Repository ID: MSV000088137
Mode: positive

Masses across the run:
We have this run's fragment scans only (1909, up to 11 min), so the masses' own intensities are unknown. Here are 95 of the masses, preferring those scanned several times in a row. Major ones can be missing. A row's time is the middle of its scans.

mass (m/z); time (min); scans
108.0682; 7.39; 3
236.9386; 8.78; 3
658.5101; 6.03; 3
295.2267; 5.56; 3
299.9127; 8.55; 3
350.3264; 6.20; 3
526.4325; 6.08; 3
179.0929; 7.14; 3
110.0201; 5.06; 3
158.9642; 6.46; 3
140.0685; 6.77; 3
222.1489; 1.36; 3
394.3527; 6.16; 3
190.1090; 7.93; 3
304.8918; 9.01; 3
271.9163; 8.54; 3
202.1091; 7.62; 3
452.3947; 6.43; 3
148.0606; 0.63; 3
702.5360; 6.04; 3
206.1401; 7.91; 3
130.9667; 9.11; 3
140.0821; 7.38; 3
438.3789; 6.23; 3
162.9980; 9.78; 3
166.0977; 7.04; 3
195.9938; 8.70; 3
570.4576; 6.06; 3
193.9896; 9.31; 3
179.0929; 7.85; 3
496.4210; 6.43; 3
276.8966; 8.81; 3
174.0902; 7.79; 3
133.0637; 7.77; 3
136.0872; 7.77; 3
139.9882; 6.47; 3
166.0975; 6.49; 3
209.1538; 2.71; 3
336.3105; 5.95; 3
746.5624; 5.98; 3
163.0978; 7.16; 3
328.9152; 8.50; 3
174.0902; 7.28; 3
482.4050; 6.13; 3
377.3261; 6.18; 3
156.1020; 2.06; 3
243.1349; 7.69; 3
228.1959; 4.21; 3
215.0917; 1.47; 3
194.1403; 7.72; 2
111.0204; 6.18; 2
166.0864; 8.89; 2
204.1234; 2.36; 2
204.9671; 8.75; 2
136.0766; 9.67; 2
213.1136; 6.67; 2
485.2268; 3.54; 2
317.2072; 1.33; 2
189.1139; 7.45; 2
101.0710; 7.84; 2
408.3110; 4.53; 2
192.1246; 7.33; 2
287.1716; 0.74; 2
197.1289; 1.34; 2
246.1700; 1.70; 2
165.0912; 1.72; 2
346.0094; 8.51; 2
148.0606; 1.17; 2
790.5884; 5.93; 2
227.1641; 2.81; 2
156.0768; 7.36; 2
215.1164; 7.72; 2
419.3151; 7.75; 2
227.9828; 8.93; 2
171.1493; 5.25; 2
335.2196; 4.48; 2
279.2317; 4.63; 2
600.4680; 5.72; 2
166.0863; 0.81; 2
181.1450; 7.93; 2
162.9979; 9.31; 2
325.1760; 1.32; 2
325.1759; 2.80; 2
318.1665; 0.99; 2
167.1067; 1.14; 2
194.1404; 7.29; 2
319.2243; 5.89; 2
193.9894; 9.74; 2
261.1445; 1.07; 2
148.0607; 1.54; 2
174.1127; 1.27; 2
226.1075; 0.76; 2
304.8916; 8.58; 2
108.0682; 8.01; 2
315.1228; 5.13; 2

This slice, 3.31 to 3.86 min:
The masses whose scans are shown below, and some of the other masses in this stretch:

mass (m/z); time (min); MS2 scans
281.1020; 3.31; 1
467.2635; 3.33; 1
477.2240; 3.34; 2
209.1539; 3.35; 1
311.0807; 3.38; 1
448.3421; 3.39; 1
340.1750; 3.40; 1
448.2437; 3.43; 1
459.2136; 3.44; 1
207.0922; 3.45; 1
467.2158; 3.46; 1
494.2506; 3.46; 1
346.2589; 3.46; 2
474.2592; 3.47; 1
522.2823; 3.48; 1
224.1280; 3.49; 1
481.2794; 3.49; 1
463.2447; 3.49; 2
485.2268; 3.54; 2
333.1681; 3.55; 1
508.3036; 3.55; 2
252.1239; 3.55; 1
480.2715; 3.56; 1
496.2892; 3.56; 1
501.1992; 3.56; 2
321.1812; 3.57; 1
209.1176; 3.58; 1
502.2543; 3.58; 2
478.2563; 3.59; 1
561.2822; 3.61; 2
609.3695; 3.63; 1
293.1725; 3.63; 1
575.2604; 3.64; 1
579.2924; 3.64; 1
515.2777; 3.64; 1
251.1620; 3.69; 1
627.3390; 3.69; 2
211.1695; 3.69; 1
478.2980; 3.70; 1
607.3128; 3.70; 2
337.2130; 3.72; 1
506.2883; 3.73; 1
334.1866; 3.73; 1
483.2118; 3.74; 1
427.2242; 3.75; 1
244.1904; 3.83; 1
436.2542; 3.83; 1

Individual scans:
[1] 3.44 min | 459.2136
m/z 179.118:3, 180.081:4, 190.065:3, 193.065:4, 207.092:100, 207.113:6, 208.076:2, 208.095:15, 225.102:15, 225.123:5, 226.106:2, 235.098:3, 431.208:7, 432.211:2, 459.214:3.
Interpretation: Tentatively CCCCc1nc(C)c(CC(=O)O)c(=O)n1Cc1ccc(-c2ccccc2-c2nn[nH]n2)cc1 (C25H26N6O3, [M+H]+). Estimated probability 0.54. Likely class: Benzene and substituted derivatives.
Chance of each structure for C25H26N6O3 [M+H]+: CCCCc1nc(C)c(CC(=O)O)c(=O)n1Cc1ccc(-c2ccccc2-c2nn[nH]n2)cc1: 54%; CC(O)CCC1=NC2(CCC(=O)C2)C(=O)N1Cc1ccc(-c2ccccc2-c2nn[nH]n2)cc1 (in silico): 3%; something else: 43%
Annotated peaks: 193.065 C14H9O+; 207.092 C14H11N2+; 207.113 C11H15N2O2+; 225.102 C14H13N2O+; 225.123 C11H17N2O3+; 459.214 C25H27N6O3+ (precursor)

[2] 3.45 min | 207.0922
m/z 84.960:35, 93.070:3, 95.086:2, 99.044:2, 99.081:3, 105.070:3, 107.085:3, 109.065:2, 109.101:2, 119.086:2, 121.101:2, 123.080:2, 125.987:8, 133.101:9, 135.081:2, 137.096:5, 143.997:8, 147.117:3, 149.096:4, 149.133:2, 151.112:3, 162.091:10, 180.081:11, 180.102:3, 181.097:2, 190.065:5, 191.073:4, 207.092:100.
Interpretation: Best ion formula, uncertain: C14H11N2+. Possibly formed in the source.

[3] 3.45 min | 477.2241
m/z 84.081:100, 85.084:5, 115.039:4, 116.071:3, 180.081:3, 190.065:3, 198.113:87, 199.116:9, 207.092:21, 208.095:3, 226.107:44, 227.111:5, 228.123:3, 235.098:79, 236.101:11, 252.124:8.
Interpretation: Best ion formula, uncertain: C25H29N6O4+. Estimated probability 0.83.
Annotated peaks: 84.081 C5H10N+; 198.113 C10H16NO3+; 207.092 C14H11N2+; 226.107 C11H16NO4+

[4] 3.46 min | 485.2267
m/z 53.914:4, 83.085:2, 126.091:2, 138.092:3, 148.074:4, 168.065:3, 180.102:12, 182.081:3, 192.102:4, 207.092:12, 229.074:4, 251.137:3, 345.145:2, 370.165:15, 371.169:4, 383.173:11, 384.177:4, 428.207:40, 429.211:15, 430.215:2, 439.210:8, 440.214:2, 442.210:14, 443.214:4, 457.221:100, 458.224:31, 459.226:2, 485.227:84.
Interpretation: Best ion formula, uncertain: C25H30N6NaO3+.

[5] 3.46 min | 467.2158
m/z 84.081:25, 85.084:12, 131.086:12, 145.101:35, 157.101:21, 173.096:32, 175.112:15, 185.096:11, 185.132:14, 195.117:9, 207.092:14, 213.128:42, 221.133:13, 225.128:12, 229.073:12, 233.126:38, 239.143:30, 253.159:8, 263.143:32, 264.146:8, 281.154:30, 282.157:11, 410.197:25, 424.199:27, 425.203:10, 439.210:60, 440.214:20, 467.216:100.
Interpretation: Candidate ion formulas, none certain: C24H32N2NaO6+ 0.12. Small ions: 157.101 C12H13+, 145.101 C11H13+, 131.086 C10H11+, 84.081 C5H10N+. Possible markers: 84.081 (lysine or pipecolate immonium).

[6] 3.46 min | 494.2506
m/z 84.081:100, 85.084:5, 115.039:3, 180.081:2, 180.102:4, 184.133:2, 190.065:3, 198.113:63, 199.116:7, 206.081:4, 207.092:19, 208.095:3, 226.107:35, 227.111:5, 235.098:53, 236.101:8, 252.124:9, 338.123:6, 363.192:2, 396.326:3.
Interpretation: Best ion formula, uncertain: C25H32N7O4+. Another ion of the same compound would help confirm this. Estimated probability 0.75.
Annotated peaks: 84.081 C5H10N+; 198.113 C10H16NO3+; 207.092 C14H11N2+; 226.107 C11H16NO4+; 252.124 C14H14N5+

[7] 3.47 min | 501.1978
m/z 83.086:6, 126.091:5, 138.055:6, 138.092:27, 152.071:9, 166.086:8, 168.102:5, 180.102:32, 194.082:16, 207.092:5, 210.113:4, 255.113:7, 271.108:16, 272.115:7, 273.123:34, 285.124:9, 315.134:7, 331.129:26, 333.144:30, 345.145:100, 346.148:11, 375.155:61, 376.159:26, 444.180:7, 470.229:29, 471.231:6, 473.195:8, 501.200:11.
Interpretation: Candidate ion formulas, none certain: C24H29N4O8+ 0.18. Small ions: 152.071 C8H10NO2+, 138.092 C8H12NO+, 138.055 C7H8NO2+, 126.091 C7H12NO+, 83.086 C6H11+.

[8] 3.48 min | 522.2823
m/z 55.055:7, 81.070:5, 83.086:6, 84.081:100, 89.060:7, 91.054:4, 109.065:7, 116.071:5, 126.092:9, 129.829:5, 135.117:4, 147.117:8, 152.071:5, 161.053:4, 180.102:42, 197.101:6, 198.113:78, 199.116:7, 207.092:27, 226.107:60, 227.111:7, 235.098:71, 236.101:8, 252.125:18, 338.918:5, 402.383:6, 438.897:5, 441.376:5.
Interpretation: Small ions: 147.117 C11H15+, 126.092 C7H12NO+, 109.065 C7H9O+, 89.060 C4H9O2+, 84.081 C5H10N+, 83.086 C6H11+, 81.070 C6H9+, 55.055 C4H7+. Possible markers: 84.081 (lysine or pipecolate immonium).

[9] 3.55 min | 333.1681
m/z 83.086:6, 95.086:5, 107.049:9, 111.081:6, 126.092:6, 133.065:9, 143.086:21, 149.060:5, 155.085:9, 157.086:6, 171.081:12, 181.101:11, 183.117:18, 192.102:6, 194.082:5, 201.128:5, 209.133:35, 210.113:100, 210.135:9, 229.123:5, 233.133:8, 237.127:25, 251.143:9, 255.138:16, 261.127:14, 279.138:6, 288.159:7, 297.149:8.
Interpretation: Best ion formula, uncertain: C19H25O5+. Estimated probability 0.63.
Annotated peaks: 83.086 C6H11+; 95.086 C7H11+; 107.049 C7H7O+; 111.081 C7H11O+; 133.065 C9H9O+; 143.086 C11H11+; 149.060 C9H9O2+; 155.085 C12H11+; 157.086 C8H13O3+; 171.081 C12H11O+; 181.101 C14H13+; 183.117 C14H15+; 201.128 C14H17O+; 209.133 C16H17+; 229.123 C15H17O2+; 233.133 C18H17+; 237.127 C17H17O+; 251.143 C18H19O+; 255.138 C17H19O2+ loss of C2H6O3; 261.127 C19H17O+; 279.138 C19H19O2+ loss of 3 H2O; 297.149 C19H21O3+ loss of 2 H2O

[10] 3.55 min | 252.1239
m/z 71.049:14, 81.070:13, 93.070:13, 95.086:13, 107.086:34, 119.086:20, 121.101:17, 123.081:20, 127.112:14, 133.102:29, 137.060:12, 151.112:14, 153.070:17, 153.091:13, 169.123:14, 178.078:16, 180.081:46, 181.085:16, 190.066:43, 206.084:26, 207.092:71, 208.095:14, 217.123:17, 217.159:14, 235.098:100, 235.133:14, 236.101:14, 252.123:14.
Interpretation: Neutral losses: NH3 to 235.098, C5H7NO3 to 123.081. Small ions: 169.123 C10H17O2+, 151.112 C10H15O+, 137.060 C8H9O2+, 133.102 C10H13+, 127.112 C8H15O+, 123.081 C8H11O+, 121.101 C9H13+, 119.086 C9H11+, 107.086 C8H11+, 95.086 C7H11+, 93.070 C7H9+, 81.070 C6H9+, 71.049 C4H7O+.

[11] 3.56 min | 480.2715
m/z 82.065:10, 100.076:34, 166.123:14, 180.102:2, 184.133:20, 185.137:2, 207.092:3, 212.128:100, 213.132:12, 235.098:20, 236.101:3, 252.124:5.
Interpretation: Best ion formula, uncertain: C25H34N7O3+. Another ion of the same compound would help confirm this. Estimated probability 0.90.
Annotated peaks: 82.065 C5H8N+; 100.076 C5H10NO+; 166.123 C10H16NO+; 184.133 C10H18NO2+; 212.128 C11H18NO3+; 235.098 C14H11N4+; 252.124 C14H14N5+

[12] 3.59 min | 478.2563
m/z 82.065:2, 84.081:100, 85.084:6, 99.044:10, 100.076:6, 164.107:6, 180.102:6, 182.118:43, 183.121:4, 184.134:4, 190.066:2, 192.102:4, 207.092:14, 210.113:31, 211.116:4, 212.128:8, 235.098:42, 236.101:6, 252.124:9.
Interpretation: Best ion formula, uncertain: C25H32N7O3+. Estimated probability 0.81.
Annotated peaks: 84.081 C5H10N+; 99.044 C5H7O2+; 100.076 C5H10NO+; 164.107 C10H14NO+; 180.102 C10H14NO2+; 182.118 C10H16NO2+; 207.092 C14H11N2+; 210.113 C11H16NO3+; 212.128 C11H18NO3+; 235.098 C14H11N4+; 252.124 C14H14N5+

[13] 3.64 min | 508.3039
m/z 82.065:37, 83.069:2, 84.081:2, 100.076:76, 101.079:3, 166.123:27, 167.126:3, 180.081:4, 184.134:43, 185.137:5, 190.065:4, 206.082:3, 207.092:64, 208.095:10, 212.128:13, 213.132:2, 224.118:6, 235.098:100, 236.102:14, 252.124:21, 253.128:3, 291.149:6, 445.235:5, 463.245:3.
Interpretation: Small ions: 166.123 C10H16NO+, 100.076 C5H10NO+, 82.065 C5H8N+.

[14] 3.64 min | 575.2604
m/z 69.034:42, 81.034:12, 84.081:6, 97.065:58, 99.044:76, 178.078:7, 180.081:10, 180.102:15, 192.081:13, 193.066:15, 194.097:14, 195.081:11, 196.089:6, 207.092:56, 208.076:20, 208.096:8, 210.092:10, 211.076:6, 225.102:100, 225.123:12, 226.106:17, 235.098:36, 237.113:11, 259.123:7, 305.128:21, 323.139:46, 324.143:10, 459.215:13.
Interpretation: Small ions: 99.044 C5H7O2+, 97.065 C6H9O+, 84.081 C5H10N+, 81.034 C5H5O+, 69.034 C4H5O+.

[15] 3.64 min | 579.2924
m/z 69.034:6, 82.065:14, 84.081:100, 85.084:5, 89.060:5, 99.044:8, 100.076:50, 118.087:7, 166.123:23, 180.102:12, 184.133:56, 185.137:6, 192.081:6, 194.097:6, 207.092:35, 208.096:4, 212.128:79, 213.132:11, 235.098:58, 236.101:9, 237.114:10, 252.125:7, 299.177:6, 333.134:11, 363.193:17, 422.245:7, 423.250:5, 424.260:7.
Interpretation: Best ion formula, uncertain: C30H39N6O6+. Another ion of the same compound would help confirm this. Estimated probability 0.77.
Annotated peaks: 69.034 C4H5O+; 82.065 C5H8N+; 84.081 C5H10N+; 99.044 C5H7O2+; 100.076 C5H10NO+; 118.087 C5H12NO2+; 166.123 C10H16NO+; 180.102 C10H14NO2+; 184.133 C10H18NO2+; 192.081 C14H10N+; 194.097 C14H12N+; 207.092 C14H11N2+; 212.128 C11H18NO3+; 237.114 C14H13N4+; 252.125 C14H14N5+; 299.177 C18H23N2O2+; 422.245 C25H32N3O3+; 424.260 C25H34N3O3+

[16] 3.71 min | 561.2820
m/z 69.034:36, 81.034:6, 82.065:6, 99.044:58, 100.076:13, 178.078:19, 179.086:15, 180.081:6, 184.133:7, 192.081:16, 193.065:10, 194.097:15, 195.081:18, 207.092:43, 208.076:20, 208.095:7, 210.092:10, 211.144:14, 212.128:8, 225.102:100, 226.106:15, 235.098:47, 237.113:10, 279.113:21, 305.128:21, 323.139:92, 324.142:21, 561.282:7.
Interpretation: C30H37N6O5+; most likely C30H36N6O5 as [M+H]+. No structure assigned. Estimated probability 0.80.
Annotated peaks: 69.034 C4H5O+; 81.034 C5H5O+; 82.065 C5H8N+; 99.044 C5H7O2+; 100.076 C5H10NO+; 178.078 C14H10+•; 179.086 C14H11+; 180.081 C13H10N+; 184.133 C10H18NO2+; 192.081 C14H10N+; 193.065 C14H9O+; 194.097 C14H12N+; 195.081 C14H11O+; 207.092 C14H11N2+; 208.076 C14H10NO+; 210.092 C14H12NO+; 211.144 C11H19N2O2+; 212.128 C11H18NO3+; 225.102 C14H13N2O+; 237.113 C14H13N4+; 279.113 C17H15N2O2+; 305.128 C19H17N2O2+; 323.139 C19H19N2O3+; 561.282 C30H37N6O5+ (precursor)

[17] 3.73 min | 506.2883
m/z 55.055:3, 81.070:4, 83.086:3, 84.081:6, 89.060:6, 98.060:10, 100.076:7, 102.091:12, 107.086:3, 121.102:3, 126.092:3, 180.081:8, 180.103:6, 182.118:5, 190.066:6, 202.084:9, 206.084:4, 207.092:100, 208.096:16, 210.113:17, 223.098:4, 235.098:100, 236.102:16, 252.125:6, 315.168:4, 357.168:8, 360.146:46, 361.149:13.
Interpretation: Small ions: 102.091 C5H12NO+, 100.076 C5H10NO+, 98.060 C5H8NO+, 89.060 C4H9O2+, 84.081 C5H10N+.

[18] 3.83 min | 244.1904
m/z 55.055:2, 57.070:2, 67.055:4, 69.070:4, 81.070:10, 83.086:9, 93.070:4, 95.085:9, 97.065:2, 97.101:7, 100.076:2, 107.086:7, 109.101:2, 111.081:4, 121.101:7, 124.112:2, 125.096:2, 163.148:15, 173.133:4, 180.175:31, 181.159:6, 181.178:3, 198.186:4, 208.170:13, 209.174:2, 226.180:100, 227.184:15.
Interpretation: C13H26NO3+; most likely C13H25NO3 as [M+H]+. No structure assigned. Estimated probability 0.98. Likely class: Fatty Acyls.
Chance of each structure for C13H25NO3 [M+H]+: 13-amino-13-oxotridecanoic acid, NC(=O)CCCCCCCCCCCC(=O)O (in silico): 21%; something else: 79%
Annotated peaks: 67.055 C5H7+; 81.070 C6H9+; 83.086 C6H11+; 95.085 C7H11+; 97.101 C7H13+; 107.086 C8H11+; 121.101 C9H13+; 163.148 C12H19+; 173.133 C13H17+; 180.175 C12H22N+ loss of CH2O2 + H2O; 181.159 C12H21O+ loss of CH5NO2; 208.170 C13H22NO+ loss of 2 H2O; 226.180 C13H24NO2+ loss of H2O

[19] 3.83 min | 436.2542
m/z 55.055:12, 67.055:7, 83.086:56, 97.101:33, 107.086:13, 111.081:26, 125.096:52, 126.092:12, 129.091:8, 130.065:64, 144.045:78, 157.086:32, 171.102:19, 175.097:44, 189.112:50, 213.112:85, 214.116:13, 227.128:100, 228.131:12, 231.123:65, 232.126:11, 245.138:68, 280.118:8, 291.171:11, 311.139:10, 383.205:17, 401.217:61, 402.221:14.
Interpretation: The ion is C20H38NO9+. Estimated probability 0.98. Likely class: Glycerolipids.
Annotated peaks: 55.055 C4H7+; 67.055 C5H7+; 83.086 C6H11+; 97.101 C7H13+; 107.086 C8H11+; 111.081 C7H11O+; 125.096 C8H13O+; 129.091 C7H13O2+; 157.086 C8H13O3+; 171.102 C9H15O3+; 175.097 C8H15O4+; 189.112 C9H17O4+; 213.112 C11H17O4+; 227.128 C12H19O4+; 231.123 C11H19O5+; 245.138 C12H21O5+; 401.217 C20H33O8+ loss of H2O + NH3

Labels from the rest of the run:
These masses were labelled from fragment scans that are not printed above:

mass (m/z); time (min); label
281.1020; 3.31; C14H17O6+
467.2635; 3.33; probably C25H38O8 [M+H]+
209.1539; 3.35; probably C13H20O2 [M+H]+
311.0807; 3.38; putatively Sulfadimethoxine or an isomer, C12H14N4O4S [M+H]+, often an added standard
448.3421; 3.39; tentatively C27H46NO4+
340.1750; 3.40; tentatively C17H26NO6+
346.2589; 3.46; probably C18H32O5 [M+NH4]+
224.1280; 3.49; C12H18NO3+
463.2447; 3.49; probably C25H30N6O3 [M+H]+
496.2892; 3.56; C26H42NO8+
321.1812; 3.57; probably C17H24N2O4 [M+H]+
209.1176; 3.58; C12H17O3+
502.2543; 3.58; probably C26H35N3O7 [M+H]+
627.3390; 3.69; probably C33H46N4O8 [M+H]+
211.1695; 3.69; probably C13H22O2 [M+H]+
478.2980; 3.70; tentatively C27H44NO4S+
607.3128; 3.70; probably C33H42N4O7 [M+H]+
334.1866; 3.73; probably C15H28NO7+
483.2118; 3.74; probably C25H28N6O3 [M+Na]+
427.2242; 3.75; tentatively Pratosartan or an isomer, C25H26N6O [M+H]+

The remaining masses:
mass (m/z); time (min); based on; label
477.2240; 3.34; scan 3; tentatively C25H29N6O4+
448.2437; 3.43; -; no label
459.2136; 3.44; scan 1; tentatively CCCCc1nc(C)c(CC(=O)O)c(=O)n1Cc1ccc(-c2ccccc2-c2nn[nH]n2)cc1, C25H26N6O3 [M+H]+
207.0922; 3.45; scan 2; tentatively C14H11N2+
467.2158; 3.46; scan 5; no label
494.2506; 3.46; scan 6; tentatively C25H32N7O4+
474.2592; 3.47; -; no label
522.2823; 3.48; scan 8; no label
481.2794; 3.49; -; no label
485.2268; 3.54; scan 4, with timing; probably [M+Na]+ of the molecule that gives 463.2447 (C25H30N6O3)
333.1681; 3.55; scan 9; tentatively C19H25O5+
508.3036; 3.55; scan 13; no label
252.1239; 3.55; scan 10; no label
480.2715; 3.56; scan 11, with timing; probably [M+NH4]+ of the molecule that gives 463.2447 (C25H30N6O3)
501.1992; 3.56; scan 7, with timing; probably [M+K]+ of the molecule that gives 463.2447 (C25H30N6O3)
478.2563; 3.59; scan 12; tentatively C25H32N7O3+
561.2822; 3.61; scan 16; probably C30H36N6O5 [M+H]+
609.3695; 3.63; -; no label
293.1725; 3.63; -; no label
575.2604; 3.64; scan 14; no label
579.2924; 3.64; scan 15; tentatively C30H39N6O6+
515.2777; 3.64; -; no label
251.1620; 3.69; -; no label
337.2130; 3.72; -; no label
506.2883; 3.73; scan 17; no label
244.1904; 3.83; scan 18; probably C13H25NO3 [M+H]+
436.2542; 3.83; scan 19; C20H38NO9+

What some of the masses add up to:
- At 3.49 min, 4 masses probably come from one molecule, C25H30N6O3: 463.2447 [M+H]+, 485.2268 [M+Na]+, 480.2715 [M+NH4]+ and 501.1992 [M+K]+.